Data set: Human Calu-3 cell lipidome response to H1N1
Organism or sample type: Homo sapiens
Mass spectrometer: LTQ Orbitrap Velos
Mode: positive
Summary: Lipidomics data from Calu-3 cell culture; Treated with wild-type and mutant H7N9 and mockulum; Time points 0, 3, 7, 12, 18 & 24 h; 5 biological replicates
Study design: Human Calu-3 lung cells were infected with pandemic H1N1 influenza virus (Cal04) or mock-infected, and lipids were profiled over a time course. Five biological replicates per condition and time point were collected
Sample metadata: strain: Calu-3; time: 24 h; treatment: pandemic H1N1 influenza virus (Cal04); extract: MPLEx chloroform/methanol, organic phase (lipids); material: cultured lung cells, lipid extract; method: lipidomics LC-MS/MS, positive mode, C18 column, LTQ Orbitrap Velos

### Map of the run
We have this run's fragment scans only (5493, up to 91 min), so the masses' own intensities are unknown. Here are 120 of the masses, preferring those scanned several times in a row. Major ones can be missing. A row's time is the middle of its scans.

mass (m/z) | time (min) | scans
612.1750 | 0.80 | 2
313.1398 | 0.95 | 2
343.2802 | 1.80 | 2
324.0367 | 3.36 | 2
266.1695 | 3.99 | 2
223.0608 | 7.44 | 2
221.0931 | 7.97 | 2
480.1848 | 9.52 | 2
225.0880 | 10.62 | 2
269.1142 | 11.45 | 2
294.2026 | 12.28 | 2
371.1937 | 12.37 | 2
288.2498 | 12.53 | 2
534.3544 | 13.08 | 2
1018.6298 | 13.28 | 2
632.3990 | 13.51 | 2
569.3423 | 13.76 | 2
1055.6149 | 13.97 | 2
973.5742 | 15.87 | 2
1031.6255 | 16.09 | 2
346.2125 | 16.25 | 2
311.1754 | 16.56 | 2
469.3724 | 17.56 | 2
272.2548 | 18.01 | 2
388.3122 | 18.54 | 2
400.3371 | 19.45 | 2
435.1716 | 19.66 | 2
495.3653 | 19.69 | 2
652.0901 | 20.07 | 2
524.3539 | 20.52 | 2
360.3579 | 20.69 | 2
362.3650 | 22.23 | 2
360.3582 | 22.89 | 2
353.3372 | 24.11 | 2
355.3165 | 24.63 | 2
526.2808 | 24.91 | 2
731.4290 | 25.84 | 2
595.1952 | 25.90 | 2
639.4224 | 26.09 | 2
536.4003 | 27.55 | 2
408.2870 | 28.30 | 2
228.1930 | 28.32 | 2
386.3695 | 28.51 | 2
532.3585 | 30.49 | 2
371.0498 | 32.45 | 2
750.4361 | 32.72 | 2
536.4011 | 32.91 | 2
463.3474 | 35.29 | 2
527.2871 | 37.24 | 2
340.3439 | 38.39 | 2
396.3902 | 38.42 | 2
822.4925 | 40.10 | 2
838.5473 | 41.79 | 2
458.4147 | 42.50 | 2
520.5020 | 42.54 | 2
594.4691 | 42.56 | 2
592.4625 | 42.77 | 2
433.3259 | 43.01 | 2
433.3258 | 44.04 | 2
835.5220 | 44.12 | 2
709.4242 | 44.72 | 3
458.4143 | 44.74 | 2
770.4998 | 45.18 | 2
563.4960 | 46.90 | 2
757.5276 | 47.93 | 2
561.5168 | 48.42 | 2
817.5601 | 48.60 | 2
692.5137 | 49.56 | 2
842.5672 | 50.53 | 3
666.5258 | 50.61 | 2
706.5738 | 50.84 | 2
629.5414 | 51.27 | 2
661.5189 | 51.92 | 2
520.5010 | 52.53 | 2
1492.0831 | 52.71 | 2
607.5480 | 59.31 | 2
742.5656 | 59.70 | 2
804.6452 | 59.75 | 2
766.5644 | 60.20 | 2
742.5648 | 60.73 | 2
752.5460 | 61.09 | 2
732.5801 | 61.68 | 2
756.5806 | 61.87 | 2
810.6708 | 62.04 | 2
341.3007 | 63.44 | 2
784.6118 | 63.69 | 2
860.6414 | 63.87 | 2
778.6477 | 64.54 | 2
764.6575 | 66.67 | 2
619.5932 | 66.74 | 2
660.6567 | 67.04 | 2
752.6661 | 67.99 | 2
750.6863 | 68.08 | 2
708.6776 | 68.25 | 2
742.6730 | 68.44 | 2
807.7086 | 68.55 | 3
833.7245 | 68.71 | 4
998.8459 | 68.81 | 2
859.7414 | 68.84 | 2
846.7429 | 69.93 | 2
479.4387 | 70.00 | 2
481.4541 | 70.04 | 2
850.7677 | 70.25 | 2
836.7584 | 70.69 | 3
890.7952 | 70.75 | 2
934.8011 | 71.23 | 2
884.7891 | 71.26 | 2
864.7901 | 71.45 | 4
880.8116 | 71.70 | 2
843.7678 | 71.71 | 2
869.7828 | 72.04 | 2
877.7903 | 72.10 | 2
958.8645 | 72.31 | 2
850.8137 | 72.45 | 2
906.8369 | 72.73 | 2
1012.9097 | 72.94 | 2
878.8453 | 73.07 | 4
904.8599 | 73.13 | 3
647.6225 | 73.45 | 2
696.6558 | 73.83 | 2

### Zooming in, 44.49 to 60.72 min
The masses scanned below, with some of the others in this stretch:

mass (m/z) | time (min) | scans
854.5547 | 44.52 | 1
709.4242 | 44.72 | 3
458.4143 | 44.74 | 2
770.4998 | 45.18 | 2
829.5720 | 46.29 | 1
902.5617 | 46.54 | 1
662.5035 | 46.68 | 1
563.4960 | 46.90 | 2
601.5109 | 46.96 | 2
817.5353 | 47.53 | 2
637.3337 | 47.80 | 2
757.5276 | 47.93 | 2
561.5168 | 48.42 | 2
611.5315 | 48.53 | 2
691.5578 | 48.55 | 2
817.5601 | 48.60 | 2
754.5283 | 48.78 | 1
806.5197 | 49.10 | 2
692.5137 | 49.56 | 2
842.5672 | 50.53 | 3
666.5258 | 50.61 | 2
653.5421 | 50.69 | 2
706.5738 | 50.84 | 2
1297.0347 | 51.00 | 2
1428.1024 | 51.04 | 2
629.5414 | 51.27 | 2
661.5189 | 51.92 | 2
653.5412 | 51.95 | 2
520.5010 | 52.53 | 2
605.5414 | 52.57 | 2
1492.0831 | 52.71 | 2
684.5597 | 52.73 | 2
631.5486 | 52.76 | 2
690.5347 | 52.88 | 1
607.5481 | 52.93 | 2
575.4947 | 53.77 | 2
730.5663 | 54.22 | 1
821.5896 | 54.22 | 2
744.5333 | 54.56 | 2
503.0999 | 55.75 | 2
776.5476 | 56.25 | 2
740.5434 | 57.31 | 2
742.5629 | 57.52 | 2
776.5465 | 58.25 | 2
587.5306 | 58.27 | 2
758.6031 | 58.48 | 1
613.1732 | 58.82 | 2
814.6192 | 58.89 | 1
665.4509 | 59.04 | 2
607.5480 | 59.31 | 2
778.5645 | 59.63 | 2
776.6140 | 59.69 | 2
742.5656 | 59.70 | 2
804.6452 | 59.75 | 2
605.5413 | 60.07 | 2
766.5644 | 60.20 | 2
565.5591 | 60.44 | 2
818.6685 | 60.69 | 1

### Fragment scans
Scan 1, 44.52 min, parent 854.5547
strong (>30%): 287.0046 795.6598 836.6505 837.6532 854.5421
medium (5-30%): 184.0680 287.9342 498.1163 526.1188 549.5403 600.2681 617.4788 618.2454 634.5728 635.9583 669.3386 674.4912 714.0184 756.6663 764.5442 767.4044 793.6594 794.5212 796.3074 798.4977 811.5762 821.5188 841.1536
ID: Best ion formula, uncertain: C46H81NO11P+. Some main peaks are unassigned, so the spectrum may be mixed.

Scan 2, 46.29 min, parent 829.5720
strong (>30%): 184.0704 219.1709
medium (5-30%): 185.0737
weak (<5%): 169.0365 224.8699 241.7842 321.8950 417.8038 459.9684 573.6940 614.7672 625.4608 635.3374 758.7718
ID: Best ion formula, uncertain: C42H83N2NaO10P+. This ion alone may not settle the call.

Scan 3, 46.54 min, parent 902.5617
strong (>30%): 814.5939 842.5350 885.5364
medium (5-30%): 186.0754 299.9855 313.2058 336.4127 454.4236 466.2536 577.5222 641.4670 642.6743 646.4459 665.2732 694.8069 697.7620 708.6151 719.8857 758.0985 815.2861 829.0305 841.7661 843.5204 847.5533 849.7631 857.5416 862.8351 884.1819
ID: Mass differences fit NH3 to 885.5364, CH3NO to 857.5416.

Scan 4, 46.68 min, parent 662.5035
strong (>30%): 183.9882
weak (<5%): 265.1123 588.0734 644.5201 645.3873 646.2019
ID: Ranked ion formulas (unconfirmed): C36H72NO7S+, score 0.34.

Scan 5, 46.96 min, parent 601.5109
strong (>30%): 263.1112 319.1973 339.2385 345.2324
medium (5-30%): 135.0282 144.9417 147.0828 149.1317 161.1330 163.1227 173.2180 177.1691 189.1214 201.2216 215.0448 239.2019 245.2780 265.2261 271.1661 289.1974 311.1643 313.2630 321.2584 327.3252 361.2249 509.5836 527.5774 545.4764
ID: Low-mass fragments fit 163.1227 C10H15N2+, 161.1330 C12H17+, 149.1317 C11H17+.

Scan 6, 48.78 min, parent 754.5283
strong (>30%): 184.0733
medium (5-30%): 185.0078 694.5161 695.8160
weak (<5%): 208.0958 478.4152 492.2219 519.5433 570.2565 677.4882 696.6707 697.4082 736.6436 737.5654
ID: Ranked ion formulas (unconfirmed): C42H78NO6P2+, score 0.20.

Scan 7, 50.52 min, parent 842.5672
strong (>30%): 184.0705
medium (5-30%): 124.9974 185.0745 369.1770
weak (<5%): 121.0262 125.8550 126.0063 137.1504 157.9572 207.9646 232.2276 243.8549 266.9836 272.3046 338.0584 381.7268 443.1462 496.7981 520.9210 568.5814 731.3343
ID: Best ion formula, uncertain: C47H82NNaO8P+.

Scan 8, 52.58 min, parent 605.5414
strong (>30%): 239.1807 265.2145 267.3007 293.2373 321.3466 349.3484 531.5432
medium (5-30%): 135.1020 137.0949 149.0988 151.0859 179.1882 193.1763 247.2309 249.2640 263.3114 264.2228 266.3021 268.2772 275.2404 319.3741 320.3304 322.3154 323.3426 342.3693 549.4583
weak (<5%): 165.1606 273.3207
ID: Best ion formula, uncertain: C39H71O4+. What was isolated is the M+2 isotope of that ion.

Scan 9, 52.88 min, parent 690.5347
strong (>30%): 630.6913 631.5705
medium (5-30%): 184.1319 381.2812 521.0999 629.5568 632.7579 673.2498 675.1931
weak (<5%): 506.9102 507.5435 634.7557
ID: Reads as inorganic or metal-containing ion.

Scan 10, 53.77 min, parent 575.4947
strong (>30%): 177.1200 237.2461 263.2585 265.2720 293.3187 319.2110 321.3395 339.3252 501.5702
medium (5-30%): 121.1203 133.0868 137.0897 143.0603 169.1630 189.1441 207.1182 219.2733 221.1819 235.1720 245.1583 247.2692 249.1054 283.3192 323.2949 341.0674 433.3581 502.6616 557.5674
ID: Low-mass fragments fit 143.0603 C9H7N2+, 133.0868 C6H13O3+. Possible markers: 133.0868 (polyethylene glycol unit).

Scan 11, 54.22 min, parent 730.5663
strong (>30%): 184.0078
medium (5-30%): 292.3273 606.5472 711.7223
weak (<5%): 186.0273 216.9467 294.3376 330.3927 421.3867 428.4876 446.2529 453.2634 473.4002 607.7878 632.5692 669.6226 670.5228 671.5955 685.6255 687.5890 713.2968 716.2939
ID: Ranked ion formulas (unconfirmed): C41H82NO5P2+, score 0.09.

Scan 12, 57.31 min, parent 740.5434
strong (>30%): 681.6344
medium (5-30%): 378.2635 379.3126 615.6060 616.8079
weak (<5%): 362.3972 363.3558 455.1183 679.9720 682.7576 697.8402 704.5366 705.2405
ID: Best ion formula, uncertain: C38H79NO10P+. Some main peaks are unassigned, so the spectrum may be mixed.

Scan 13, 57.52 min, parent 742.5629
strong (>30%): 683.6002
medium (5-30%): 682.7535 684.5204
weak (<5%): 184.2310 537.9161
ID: Best ion formula, uncertain: C43H77NNaO7+. This ion alone may not settle the call. Some main peaks are unassigned, so the spectrum may be mixed.

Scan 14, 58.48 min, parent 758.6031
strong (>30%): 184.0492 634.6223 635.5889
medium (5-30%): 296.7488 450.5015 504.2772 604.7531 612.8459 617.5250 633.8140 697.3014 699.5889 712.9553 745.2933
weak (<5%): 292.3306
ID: Ranked ion formulas (unconfirmed): C43H85NO7P+, score 0.16.

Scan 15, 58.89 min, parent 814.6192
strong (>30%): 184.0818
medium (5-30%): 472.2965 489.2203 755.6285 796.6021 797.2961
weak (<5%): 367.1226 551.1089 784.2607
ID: Best ion formula, uncertain: C44H88NNaO8P+. What was isolated is the M+2 isotope of that ion.

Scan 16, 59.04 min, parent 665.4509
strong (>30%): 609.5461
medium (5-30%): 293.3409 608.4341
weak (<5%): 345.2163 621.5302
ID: Best ion formula, uncertain: C42H64O4P+. What was isolated is the M+2 isotope of that ion.

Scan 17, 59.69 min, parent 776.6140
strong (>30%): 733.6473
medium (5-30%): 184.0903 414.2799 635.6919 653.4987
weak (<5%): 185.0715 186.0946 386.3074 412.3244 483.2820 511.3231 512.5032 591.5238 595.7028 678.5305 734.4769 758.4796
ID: Best ion formula, uncertain: C43H87NO8P+. A better scan would help confirm this.

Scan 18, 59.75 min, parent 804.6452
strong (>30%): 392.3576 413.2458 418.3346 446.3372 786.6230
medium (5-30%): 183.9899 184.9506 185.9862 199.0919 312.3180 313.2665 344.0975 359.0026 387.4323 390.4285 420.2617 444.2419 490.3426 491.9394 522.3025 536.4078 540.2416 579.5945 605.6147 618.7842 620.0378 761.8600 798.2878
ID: A weak lead: PC 37:0, C45H90NO8P, [M+H]+. A better scan would help confirm this.
Annotated peaks: 446.3372 C24H49NO4P+; 536.4078 C28H59NO6P+

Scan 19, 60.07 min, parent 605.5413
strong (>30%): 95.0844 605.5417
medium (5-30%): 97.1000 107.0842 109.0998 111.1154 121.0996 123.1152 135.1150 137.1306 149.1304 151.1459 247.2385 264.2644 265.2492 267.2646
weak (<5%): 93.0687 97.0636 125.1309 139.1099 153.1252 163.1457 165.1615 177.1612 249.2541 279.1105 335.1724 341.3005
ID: Best ion formula, uncertain: C39H71O4+. What was isolated is the M+2 isotope of that ion.

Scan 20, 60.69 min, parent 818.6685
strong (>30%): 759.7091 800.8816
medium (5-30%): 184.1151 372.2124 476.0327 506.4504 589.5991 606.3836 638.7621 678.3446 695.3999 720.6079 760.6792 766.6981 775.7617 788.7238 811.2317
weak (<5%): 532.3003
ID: Best ion formula, uncertain: C46H93NO8P+. A better scan would help confirm this.

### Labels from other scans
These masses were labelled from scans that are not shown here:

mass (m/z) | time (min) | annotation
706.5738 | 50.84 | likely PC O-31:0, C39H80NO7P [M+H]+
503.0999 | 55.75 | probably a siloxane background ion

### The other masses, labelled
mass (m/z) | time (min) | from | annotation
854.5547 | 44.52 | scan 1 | tentatively C46H81NO11P+ (the spectrum may be mixed)
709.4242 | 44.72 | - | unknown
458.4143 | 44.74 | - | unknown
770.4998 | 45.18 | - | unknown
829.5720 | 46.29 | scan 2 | tentatively C42H83N2NaO10P+
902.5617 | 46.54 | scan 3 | unknown
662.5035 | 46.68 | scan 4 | unknown
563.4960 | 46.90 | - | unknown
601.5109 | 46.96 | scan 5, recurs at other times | unknown (perhaps background, or a peak's tail)
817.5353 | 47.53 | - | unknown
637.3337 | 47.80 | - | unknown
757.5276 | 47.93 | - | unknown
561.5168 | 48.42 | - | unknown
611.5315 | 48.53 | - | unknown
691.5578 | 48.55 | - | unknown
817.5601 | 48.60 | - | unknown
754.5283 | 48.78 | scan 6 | unknown
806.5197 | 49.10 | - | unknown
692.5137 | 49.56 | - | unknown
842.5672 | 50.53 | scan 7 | tentatively C47H82NNaO8P+
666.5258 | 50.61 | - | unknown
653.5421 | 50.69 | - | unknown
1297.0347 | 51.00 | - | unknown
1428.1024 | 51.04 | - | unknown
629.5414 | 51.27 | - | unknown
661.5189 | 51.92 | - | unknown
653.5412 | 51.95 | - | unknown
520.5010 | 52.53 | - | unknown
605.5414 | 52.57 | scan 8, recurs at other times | perhaps an isotope peak of C39H71O4+ (perhaps background, or a peak's tail)
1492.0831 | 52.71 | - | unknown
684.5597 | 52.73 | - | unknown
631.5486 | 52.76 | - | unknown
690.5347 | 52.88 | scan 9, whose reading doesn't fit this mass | unknown
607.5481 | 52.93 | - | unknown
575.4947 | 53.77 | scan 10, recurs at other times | unknown (perhaps background, or a peak's tail)
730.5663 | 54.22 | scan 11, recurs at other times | unknown (perhaps background, or a peak's tail)
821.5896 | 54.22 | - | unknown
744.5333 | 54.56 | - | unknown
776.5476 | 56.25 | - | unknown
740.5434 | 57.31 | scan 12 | tentatively C38H79NO10P+ (the spectrum may be mixed)
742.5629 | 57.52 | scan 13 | tentatively C43H77NNaO7+ (the spectrum may be mixed)
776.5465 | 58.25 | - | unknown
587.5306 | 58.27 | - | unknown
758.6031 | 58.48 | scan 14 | unknown
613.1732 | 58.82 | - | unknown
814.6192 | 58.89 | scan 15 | perhaps an isotope peak of C44H88NNaO8P+
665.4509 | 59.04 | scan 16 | perhaps an isotope peak of C42H64O4P+
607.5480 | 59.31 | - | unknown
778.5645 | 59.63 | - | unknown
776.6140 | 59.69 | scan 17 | tentatively C43H87NO8P+
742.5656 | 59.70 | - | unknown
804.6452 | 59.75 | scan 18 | tentatively PC 37:0, C45H90NO8P [M+H]+
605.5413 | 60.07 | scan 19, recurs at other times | perhaps an isotope peak of C39H71O4+ (perhaps background, or a peak's tail)
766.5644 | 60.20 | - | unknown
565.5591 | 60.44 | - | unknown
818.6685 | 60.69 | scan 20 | tentatively C46H93NO8P+